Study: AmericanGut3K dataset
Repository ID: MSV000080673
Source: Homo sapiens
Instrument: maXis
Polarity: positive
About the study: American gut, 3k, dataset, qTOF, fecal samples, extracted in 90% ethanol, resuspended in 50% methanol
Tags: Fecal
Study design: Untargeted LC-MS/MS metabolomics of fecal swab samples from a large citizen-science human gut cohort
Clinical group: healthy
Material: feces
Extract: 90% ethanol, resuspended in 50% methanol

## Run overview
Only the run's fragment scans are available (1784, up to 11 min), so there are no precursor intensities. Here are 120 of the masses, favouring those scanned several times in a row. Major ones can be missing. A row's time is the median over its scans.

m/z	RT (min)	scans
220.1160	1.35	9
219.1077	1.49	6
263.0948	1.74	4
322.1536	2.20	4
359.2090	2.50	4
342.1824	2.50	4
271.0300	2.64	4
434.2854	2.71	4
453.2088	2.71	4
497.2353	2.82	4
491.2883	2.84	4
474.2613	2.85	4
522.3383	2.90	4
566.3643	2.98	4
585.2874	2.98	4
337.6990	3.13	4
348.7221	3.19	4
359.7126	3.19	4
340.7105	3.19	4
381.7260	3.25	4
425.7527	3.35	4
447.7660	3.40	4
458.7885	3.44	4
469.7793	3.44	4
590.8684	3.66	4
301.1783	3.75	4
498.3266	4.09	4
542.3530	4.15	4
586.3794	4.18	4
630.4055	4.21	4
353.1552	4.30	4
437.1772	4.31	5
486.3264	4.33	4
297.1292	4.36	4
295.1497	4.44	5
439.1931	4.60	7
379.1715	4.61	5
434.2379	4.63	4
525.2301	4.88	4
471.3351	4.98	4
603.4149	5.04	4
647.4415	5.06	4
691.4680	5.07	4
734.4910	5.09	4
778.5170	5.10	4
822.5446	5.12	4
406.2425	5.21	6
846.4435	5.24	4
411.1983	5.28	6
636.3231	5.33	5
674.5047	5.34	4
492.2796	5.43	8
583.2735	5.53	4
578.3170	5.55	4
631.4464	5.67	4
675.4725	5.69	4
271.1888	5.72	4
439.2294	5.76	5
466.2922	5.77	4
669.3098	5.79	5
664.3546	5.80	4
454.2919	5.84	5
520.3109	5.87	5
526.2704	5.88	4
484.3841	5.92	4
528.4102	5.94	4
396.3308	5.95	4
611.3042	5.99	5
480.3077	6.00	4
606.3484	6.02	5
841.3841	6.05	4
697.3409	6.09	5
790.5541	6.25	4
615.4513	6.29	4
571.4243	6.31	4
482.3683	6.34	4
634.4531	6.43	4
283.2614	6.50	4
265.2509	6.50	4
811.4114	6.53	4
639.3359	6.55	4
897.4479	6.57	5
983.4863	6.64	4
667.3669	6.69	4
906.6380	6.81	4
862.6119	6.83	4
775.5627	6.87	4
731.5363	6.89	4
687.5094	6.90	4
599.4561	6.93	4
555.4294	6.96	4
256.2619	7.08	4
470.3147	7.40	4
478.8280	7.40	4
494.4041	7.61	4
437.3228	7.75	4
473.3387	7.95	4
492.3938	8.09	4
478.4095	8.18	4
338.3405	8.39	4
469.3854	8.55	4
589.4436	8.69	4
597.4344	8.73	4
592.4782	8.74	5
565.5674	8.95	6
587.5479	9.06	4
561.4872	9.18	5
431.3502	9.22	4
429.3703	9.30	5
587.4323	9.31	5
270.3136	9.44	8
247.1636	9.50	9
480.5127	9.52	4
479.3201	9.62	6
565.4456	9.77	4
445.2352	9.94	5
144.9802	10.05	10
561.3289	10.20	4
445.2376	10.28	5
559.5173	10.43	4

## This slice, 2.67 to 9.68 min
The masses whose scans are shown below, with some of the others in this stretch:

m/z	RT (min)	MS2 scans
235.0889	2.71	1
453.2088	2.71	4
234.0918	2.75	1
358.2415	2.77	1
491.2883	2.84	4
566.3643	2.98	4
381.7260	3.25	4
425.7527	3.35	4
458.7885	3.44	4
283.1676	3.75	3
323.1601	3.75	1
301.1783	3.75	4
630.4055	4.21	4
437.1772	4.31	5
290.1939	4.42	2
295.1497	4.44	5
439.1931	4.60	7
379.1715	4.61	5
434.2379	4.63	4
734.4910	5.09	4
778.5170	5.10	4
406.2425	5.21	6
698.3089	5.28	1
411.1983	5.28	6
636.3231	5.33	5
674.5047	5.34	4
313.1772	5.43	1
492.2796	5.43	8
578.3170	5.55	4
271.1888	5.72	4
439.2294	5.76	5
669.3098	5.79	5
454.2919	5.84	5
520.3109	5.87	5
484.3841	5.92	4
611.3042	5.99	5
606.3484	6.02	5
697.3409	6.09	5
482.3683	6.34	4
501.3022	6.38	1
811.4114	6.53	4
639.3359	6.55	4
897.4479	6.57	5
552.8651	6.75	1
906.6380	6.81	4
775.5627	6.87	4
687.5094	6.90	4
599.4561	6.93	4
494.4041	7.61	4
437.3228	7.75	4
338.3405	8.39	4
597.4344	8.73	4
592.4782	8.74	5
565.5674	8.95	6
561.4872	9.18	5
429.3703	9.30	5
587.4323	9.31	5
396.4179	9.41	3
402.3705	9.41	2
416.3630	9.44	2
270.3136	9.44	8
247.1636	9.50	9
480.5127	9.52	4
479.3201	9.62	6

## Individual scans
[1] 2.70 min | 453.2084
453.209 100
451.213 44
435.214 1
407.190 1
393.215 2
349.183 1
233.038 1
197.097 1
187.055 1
Ion formula probably C24H31F2O6+. This scan alone may not settle the call.

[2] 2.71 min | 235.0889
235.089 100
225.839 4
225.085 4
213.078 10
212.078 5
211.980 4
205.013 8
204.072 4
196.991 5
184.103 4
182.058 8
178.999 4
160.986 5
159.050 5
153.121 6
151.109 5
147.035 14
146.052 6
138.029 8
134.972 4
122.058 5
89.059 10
Fragments with one fitting formula: 138.029 C5H4N3O2+. No formula scored well. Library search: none.

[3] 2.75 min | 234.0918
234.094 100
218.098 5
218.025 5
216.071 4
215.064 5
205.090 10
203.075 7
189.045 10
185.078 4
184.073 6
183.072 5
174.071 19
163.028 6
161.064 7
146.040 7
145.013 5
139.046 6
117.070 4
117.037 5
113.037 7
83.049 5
Losses from the precursor: C2H4O2 to 174.071. No formula scored well. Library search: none.

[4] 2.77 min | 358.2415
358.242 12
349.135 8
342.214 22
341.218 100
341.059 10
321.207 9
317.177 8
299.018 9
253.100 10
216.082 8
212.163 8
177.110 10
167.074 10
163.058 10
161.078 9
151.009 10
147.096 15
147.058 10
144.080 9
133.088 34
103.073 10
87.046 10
Fragments with one fitting formula: 144.080 C10H10N+. No formula scored well. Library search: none.

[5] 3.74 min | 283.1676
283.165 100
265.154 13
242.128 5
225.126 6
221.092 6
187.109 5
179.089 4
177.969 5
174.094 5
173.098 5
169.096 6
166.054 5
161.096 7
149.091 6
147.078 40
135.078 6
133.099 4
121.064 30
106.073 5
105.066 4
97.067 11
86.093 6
Fragments with one fitting formula: 149.091 C5H13N2O3+. No formula scored well. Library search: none.

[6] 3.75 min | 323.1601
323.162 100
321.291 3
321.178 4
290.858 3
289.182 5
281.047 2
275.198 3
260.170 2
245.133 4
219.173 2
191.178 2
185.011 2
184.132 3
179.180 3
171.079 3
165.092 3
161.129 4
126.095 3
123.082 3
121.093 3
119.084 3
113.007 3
Ion formula probably C19H24NaO3+. This ion alone may not settle the call.

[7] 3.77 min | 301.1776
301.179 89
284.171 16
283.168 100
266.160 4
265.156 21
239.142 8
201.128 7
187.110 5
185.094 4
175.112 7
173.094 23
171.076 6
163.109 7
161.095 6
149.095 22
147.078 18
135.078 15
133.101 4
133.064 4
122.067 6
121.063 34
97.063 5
Ion formula C19H25O3+; adduct and structure open. This scan alone may not settle the call.

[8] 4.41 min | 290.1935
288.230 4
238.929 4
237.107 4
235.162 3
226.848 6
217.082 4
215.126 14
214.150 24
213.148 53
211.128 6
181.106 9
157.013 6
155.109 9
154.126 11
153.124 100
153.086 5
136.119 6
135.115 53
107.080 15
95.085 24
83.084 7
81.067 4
Fragments with one fitting formula: 95.085 C7H11+. No formula scored well. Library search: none.

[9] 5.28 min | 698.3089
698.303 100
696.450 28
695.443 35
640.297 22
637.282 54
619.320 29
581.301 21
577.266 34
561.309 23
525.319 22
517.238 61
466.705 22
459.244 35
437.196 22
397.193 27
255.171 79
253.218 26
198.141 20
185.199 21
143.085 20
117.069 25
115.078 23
Fragments with one fitting formula: 143.085 C11H11+. No formula scored well. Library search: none.

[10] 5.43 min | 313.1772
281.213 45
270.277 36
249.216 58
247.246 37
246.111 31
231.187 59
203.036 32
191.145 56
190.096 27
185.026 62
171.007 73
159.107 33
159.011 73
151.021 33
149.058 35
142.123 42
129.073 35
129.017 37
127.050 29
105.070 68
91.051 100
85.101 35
Fragments with one fitting formula: 142.123 C8H16NO+, 127.050 C5H7N2O2+, 105.070 C8H9+, 85.101 C6H13+. No formula scored well. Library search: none.

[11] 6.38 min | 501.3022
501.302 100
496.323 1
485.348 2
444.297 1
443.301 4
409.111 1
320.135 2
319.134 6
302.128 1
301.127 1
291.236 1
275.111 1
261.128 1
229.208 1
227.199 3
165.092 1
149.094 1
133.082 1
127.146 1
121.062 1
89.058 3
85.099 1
Ion formula probably C24H46NaO9+.

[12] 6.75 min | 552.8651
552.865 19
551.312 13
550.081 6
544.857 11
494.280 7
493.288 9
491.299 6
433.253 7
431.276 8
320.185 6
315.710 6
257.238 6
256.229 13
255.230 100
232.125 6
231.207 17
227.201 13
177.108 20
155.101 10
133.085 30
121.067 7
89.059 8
Fragments with one fitting formula: 89.059 C4H9O2+. No formula scored well. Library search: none.

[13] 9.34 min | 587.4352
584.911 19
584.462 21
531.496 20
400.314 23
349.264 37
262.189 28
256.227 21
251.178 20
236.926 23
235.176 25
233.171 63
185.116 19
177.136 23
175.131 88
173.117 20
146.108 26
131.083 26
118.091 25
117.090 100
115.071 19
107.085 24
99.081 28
Fragments with one fitting formula: 173.117 C9H17O3+, 107.085 C8H11+. No formula scored well. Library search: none.

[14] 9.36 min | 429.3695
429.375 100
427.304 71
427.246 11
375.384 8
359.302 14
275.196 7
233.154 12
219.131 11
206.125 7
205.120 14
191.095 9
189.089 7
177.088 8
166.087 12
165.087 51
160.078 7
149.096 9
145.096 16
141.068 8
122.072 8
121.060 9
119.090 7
Ion formula probably C29H49O2+. This scan alone may not settle the call. Some main peaks are unassigned, so the spectrum may be mixed.

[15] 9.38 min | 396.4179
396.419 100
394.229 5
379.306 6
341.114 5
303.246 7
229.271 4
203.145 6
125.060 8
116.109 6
Ion formula probably C26H54NO+. This scan alone may not settle the call.

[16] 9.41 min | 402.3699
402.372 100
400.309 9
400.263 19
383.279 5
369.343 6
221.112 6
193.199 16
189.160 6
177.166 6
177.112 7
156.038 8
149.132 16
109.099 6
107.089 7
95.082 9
Ion formula probably C27H48NO+. This scan alone may not settle the call.

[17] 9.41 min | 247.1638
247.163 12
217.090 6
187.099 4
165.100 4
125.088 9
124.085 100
Ion formula probably C11H23N2O4+. This scan alone may not settle the call.

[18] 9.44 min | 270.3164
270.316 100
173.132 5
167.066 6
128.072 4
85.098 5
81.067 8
Ion formula probably C18H40N+.

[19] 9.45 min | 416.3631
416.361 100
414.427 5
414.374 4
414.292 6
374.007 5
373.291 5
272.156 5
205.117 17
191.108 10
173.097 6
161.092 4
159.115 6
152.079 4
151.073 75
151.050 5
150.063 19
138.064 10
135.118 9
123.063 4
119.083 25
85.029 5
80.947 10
Fragments with one fitting formula: 161.092 C6H13N2O3+, 135.118 C10H15+, 85.029 C4H5O2+. No formula scored well. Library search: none.

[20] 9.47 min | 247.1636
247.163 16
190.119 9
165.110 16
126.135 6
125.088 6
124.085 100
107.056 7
Ion formula probably C11H23N2O4+. This scan alone may not settle the call.

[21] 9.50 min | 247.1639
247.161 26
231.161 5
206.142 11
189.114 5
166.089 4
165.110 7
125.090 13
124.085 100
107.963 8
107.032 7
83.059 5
Ion formula probably C11H23N2O4+. This scan alone may not settle the call.

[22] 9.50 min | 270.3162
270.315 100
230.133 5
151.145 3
Ion formula C18H40N+; adduct and structure open. This scan alone may not settle the call.

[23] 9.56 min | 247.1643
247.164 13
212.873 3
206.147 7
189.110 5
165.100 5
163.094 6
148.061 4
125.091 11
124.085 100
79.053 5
Ion formula probably C11H23N2O4+. This scan alone may not settle the call.

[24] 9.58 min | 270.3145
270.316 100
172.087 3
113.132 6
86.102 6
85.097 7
Ion formula C18H40N+; adduct and structure open.

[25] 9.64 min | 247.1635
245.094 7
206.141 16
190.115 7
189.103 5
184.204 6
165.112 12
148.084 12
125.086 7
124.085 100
Ion formula probably C11H23N2O4+. This scan alone may not settle the call.

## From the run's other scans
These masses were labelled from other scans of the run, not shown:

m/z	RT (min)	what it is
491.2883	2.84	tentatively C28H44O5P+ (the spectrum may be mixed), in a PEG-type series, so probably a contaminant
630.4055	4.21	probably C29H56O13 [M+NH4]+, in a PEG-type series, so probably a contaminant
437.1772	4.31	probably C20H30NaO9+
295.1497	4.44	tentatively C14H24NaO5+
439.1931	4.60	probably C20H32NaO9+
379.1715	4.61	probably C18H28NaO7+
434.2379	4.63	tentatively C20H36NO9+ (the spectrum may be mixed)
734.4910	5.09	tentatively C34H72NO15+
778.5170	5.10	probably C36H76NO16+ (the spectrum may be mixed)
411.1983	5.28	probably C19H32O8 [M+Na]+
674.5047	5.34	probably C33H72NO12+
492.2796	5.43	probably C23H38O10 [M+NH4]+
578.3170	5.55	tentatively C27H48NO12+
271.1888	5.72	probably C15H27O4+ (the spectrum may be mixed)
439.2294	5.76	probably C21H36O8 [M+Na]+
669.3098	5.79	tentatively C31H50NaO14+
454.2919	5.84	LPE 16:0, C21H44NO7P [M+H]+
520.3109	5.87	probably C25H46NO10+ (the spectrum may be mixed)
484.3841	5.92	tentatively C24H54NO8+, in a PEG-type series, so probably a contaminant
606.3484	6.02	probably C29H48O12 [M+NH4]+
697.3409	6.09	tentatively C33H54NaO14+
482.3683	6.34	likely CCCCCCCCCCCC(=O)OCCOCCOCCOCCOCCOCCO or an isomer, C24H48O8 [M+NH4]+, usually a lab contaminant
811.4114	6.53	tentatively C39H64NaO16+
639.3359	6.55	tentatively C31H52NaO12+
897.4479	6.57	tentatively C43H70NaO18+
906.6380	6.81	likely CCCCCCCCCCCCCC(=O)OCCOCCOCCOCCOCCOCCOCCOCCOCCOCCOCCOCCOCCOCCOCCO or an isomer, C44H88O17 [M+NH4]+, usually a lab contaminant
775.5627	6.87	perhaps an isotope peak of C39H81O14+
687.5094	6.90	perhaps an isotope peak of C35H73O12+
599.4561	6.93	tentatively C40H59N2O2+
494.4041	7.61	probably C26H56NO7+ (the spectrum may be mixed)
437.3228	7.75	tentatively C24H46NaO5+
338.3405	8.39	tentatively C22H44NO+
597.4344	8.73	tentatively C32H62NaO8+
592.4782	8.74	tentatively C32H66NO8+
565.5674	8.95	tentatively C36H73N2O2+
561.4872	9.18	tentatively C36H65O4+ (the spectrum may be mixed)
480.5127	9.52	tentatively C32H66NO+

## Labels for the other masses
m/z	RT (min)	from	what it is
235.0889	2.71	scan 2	unknown
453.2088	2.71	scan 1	tentatively C24H31F2O6+, in a PEG-type series, so probably a contaminant
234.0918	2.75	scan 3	unknown
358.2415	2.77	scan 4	unknown
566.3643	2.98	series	probably a PEG-type polymer or detergent, in a series 44.026 Da apart in neutral mass
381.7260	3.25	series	probably a PEG-type polymer or detergent, in a series 44.026 Da apart in neutral mass
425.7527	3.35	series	probably a PEG-type polymer or detergent, in a series 44.026 Da apart in neutral mass
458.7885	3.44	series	probably a PEG-type polymer or detergent, in a series 44.026 Da apart in neutral mass
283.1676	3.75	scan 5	unknown
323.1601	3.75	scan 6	tentatively C19H24NaO3+
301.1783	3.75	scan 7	probably C19H25O3+
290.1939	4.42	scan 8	unknown
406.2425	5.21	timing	probably [M+NH4]+ of the molecule that gives 411.1983 (C19H32O8)
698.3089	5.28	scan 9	unknown
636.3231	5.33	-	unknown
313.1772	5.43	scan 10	unknown
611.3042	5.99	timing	probably [M+Na]+ of the molecule that gives 606.3484 (C29H48O12)
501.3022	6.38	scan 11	tentatively C24H46NaO9+
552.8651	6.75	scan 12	unknown
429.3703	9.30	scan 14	tentatively C29H49O2+ (the spectrum may be mixed)
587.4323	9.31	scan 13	unknown
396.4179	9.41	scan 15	tentatively C26H54NO+
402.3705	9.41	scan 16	tentatively C27H48NO+
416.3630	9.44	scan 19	unknown
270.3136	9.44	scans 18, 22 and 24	tentatively C18H40N+
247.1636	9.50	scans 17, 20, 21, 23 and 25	tentatively C11H23N2O4+
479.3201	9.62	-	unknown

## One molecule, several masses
- At 5.28 min, 2 masses probably come from one molecule, C19H32O8: 411.1983 [M+Na]+ and 406.2425 [M+NH4]+.
- At 6.02 min, 2 masses probably come from one molecule, C29H48O12: 606.3484 [M+NH4]+ and 611.3042 [M+Na]+.